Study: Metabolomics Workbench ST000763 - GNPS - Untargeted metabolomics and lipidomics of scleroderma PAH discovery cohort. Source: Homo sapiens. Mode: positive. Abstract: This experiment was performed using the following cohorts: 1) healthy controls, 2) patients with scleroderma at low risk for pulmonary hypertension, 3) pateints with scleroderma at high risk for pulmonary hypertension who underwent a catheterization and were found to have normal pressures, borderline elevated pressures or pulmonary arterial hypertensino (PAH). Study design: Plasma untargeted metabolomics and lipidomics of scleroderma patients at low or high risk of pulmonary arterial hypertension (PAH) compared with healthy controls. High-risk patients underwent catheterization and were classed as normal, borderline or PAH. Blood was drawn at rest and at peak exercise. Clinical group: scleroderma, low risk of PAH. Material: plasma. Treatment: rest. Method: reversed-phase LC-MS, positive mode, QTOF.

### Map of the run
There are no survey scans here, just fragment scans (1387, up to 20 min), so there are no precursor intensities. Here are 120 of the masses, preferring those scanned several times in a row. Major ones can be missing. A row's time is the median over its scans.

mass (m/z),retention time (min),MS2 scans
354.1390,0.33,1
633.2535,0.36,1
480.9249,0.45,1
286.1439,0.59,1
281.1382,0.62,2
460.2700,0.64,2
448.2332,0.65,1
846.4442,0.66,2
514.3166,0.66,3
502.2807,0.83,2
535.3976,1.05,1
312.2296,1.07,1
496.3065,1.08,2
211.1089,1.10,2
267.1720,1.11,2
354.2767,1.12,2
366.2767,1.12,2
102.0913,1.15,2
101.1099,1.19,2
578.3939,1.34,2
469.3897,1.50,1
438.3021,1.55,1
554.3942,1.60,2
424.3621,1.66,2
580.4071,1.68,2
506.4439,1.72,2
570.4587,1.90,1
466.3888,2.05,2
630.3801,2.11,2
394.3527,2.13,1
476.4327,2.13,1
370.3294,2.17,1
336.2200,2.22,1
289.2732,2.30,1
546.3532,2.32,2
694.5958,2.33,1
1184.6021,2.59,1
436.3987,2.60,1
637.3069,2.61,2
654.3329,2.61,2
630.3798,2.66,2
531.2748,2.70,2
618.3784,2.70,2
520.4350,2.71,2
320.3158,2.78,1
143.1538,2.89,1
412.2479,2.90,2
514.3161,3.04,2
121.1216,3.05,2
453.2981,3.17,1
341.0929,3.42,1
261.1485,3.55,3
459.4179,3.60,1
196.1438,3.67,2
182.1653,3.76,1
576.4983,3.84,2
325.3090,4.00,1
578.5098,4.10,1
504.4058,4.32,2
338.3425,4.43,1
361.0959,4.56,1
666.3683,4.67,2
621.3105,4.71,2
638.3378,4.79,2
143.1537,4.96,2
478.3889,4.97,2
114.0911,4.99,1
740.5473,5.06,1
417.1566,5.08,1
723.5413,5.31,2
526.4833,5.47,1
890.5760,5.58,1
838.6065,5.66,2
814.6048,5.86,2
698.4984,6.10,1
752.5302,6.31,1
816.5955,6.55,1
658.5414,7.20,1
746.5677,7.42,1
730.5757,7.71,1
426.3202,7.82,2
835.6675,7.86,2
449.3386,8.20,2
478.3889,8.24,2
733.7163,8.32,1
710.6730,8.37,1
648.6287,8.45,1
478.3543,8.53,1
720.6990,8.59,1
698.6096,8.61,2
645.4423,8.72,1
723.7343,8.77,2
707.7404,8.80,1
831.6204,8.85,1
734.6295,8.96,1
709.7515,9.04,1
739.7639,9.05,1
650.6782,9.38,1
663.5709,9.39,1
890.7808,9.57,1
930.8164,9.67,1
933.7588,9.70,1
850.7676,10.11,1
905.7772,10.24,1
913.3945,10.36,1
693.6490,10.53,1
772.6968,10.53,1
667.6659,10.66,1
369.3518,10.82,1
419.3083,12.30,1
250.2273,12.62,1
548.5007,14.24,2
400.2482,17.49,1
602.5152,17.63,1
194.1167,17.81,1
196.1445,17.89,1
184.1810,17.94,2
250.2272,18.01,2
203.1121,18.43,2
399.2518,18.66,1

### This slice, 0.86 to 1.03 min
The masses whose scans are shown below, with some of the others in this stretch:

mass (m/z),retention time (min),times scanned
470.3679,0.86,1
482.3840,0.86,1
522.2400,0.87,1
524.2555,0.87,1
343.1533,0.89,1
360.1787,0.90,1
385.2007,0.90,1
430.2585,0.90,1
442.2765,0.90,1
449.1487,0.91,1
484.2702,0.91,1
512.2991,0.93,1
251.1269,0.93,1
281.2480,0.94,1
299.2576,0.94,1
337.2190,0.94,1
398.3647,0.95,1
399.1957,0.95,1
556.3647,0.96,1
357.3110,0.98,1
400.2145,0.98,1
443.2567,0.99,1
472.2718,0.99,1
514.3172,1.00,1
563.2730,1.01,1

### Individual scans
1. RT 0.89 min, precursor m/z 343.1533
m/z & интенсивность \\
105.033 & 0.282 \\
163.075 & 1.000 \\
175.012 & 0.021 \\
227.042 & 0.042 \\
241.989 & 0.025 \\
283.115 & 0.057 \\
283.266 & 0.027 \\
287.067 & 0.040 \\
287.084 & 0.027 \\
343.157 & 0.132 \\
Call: Best ion formula, uncertain: C20H23O5+. Another ion of the same compound would help confirm this. Confidence 0.81.

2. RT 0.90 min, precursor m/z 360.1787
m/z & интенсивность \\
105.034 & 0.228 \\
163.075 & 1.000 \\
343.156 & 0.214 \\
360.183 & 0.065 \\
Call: Fragments: 163.075 C10H11O2+, 105.034 C7H5O+. [M+NH4]+ of C20H22O5; a weak lead is Di(propylene glycol) dibenzoate, CC(COCC(C)OC(=O)c1ccccc1)OC(=O)c1ccccc1 or something close to it. Confidence 0.58.
Candidates for C20H22O5 [M+NH4]+, with the chance of each:
- Di(propylene glycol) dibenzoate, CC(COCC(C)OC(=O)c1ccccc1)OC(=O)c1ccccc1 40%
- 3-(3-benzoyloxypropoxy)propyl benzoate, O=C(OCCCOCCCOC(=O)c1ccccc1)c1ccccc1 8%
- 2-(2-benzoyloxypropoxy)propyl benzoate, CC(COC(=O)c1ccccc1)OCC(C)OC(=O)c1ccccc1 4%
- 2-(1-benzoyloxypropan-2-yloxy)propyl benzoate, CC(COC(=O)c1ccccc1)OC(C)COC(=O)c1ccccc1 3%
- something else 45%

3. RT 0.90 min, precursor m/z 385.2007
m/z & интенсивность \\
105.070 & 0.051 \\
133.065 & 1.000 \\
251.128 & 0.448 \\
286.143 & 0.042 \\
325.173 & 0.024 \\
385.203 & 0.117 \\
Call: Assigned ions: 251.128 C14H19O4+, 133.065 C9H9O+. C23H29O5+; most likely C23H28O5 as [M+H]+. No structure assigned. Confidence 0.85.

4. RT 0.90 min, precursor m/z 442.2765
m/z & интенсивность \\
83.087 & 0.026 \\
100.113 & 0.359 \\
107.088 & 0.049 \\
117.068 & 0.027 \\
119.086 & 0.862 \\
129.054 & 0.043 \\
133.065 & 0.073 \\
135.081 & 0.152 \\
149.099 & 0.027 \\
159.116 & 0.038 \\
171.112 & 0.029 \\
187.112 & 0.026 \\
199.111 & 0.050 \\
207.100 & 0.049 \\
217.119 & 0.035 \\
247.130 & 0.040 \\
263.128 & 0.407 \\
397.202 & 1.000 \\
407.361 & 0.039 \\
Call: By mass alone: 135.081 C9H11O+, 119.086 C9H11+, 100.113 C6H14N+.

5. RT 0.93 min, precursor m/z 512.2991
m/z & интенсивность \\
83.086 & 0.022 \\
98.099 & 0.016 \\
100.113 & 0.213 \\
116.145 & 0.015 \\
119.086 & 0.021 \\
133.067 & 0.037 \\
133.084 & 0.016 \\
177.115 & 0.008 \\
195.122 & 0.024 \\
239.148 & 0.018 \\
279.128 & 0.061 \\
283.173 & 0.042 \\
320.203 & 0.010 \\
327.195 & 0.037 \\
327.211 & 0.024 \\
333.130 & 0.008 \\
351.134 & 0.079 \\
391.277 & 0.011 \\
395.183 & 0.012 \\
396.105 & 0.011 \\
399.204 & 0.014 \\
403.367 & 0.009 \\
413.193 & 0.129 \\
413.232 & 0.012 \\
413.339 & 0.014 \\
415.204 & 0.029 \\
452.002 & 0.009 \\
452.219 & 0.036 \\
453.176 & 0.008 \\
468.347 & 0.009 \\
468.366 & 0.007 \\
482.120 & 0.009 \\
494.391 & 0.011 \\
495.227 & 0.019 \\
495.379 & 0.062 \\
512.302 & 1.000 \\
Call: By mass alone: 119.086 C9H11+, 83.086 C6H11+.

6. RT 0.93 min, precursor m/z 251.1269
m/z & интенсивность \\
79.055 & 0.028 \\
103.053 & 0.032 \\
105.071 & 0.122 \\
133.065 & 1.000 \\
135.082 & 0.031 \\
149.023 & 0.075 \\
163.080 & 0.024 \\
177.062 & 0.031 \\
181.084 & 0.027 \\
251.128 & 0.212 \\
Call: Peaks explained: 133.065 C9H9O+, 105.071 C8H9+. C14H19O4+; most likely C14H18O4 as [M+H]+. No structure assigned. Confidence 0.80. Likely class: Benzene and substituted derivatives.

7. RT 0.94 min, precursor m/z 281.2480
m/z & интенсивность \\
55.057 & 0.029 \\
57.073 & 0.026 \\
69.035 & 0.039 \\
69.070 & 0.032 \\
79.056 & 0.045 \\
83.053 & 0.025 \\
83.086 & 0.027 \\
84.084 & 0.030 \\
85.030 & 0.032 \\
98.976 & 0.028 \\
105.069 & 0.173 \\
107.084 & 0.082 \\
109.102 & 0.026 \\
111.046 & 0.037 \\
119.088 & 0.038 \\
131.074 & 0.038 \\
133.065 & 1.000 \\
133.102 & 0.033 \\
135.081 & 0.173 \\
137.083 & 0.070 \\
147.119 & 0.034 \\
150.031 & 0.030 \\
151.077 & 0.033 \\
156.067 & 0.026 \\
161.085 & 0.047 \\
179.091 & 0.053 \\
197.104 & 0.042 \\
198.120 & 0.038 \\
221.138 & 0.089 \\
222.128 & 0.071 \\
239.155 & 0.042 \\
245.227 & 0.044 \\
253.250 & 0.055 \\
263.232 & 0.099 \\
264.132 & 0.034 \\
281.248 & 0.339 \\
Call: Composition C18H33O2+; not identified further. This scan alone may not settle the call.

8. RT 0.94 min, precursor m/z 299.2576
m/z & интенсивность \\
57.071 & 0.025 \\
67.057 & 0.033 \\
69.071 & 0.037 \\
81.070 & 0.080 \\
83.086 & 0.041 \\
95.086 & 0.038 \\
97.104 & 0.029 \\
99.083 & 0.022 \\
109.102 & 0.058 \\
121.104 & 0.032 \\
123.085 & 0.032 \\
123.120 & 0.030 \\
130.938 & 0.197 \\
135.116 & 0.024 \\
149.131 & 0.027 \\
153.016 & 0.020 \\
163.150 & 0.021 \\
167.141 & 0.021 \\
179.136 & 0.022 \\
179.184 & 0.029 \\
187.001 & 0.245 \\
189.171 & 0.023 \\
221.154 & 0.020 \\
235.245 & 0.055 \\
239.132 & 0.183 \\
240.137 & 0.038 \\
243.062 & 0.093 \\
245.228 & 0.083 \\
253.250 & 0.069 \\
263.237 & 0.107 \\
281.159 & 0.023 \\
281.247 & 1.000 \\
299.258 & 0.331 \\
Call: Neutral losses: H2O to 281.247, 2 H2O to 263.237. C18H35O3+; most likely C18H34O3 as [M+H]+. No structure assigned. This scan alone may not settle the call. Confidence 0.76.
Candidates for C18H34O3 [M+H]+, with the chance of each:
- 10-Oxooctadecanoic acid, CCCCCCCCC(=O)CCCCCCCCC(=O)O 10%
- 12-Oxooctadecanoic acid, CCCCCCC(=O)CCCCCCCCCCC(=O)O 6%
- 4-Oxooctadecanoic acid, CCCCCCCCCCCCCCC(=O)CCC(=O)O 3%
- something else 81%

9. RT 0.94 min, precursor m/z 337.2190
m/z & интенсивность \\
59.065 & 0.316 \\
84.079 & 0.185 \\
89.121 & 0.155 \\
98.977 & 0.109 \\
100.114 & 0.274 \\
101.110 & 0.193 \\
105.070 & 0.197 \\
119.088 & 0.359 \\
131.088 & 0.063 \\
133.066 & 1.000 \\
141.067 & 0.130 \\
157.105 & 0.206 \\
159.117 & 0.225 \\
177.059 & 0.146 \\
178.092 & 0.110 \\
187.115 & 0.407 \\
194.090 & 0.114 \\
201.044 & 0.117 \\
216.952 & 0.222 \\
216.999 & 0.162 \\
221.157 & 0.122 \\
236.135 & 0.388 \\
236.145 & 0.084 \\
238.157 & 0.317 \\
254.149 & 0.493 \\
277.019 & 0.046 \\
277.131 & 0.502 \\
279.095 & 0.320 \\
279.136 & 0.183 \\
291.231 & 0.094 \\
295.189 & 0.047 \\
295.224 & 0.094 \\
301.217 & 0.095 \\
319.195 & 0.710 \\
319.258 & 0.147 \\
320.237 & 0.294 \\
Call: By mass alone: 159.117 C12H15+, 105.070 C8H9+.

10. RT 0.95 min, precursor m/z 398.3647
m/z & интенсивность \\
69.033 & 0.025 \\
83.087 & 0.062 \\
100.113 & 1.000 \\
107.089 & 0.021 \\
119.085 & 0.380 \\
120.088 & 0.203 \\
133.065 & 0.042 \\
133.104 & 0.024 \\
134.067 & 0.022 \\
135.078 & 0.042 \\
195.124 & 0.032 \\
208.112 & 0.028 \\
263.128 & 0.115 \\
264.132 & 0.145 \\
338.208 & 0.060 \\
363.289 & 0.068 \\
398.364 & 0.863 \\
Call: Fragments: 133.065 C9H9O+, 119.085 C9H11+, 100.113 C6H14N+. Composition C24H48NO3+; not identified further. Confidence 0.98.

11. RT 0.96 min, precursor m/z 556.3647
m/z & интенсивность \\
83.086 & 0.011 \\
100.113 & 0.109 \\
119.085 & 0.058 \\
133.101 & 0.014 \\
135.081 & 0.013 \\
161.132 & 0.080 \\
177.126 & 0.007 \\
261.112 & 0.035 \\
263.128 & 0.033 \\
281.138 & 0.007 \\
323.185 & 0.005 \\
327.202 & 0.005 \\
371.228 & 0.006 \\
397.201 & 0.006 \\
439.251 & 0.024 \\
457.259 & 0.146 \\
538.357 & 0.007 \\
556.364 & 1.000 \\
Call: By mass alone: 161.132 C12H17+, 133.101 C10H13+, 119.085 C9H11+, 100.113 C6H14N+, 83.086 C6H11+. Ranked ion formulas (unconfirmed): C28H55NNaO6S+, score 0.10.

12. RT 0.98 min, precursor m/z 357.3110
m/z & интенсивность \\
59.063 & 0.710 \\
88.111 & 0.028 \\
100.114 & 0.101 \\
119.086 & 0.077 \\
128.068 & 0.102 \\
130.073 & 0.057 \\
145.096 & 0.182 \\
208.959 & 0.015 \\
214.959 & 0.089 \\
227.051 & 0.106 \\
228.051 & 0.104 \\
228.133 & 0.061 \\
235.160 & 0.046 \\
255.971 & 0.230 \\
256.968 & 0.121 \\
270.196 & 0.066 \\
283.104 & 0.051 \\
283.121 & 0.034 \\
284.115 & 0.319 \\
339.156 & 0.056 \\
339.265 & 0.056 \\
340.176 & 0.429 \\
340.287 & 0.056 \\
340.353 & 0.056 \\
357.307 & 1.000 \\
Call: By mass alone: 145.096 C6H13N2O2+, 119.086 C9H11+.

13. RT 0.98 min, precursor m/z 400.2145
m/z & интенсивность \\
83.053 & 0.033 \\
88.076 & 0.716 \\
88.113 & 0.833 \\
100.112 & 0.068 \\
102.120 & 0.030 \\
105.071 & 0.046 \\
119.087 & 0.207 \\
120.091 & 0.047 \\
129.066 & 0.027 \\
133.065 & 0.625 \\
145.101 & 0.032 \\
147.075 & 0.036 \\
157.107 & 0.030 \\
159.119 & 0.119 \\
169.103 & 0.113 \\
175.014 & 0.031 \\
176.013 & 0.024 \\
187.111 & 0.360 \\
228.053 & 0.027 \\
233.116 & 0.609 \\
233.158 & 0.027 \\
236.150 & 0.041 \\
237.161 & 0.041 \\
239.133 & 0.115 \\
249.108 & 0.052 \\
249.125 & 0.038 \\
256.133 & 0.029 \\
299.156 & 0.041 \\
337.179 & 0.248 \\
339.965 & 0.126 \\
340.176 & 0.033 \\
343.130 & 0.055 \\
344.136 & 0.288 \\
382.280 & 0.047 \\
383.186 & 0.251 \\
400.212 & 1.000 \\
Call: Neutral losses: NH3 to 383.186. Best ion formula, uncertain: C23H30NO5+. This scan alone may not settle the call. Confidence 0.51.

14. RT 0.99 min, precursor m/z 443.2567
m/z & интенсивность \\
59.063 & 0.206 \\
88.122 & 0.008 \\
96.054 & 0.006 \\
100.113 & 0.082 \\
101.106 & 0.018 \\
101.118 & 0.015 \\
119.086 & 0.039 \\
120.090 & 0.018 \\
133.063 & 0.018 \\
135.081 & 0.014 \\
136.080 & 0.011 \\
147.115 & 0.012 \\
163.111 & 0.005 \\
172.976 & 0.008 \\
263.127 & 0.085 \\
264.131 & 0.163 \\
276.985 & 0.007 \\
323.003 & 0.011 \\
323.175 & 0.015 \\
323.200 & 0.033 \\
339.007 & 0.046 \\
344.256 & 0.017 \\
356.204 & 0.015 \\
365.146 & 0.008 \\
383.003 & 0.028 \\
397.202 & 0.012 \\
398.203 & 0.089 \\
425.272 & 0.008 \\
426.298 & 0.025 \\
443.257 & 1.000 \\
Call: By mass alone: 135.081 C9H11O+, 119.086 C9H11+.

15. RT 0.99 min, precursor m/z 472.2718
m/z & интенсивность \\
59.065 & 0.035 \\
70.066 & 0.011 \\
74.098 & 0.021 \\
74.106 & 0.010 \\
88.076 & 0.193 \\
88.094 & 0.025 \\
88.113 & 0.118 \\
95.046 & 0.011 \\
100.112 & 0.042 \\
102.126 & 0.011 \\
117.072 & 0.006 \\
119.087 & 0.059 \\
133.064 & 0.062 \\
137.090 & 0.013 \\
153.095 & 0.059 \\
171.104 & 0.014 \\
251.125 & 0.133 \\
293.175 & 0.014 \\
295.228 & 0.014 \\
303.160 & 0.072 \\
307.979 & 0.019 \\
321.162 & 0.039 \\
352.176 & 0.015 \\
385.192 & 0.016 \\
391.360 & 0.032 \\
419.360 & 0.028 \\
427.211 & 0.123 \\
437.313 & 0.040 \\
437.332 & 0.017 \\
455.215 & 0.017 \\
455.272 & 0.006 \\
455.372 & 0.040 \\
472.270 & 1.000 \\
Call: By mass alone: 100.112 C6H14N+, 88.113 C5H14N+, 88.076 C4H10NO+.

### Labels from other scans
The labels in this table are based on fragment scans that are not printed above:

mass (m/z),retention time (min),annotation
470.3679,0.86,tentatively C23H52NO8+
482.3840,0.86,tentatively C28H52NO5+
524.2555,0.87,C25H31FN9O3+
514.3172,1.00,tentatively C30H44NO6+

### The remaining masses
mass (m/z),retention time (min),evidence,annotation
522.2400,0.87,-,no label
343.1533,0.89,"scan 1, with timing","probably [M+H]+ of the molecule that gives 360.1787 (tentatively Di(propylene glycol) dibenzoate or an isomer), usually a lab contaminant"
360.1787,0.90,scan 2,"tentatively Di(propylene glycol) dibenzoate or an isomer, C20H22O5 [M+NH4]+, usually a lab contaminant"
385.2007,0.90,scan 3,probably C23H28O5 [M+H]+
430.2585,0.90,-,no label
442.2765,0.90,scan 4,no label
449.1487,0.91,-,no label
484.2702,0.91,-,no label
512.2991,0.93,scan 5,no label
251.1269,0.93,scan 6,probably C14H18O4 [M+H]+
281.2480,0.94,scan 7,probably C18H33O2+
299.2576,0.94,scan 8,probably C18H34O3 [M+H]+
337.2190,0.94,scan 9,no label
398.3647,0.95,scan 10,C24H48NO3+
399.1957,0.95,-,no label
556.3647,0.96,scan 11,no label
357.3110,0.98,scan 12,no label
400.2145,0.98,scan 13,tentatively C23H30NO5+
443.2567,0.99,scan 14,no label
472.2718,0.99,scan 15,no label
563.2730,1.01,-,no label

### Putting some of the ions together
- At 0.90 min, 2 masses probably come from one molecule, tentatively Di(propylene glycol) dibenzoate or an isomer (C20H22O5), usually a lab contaminant: 360.1787 [M+NH4]+ and 343.1533 [M+H]+.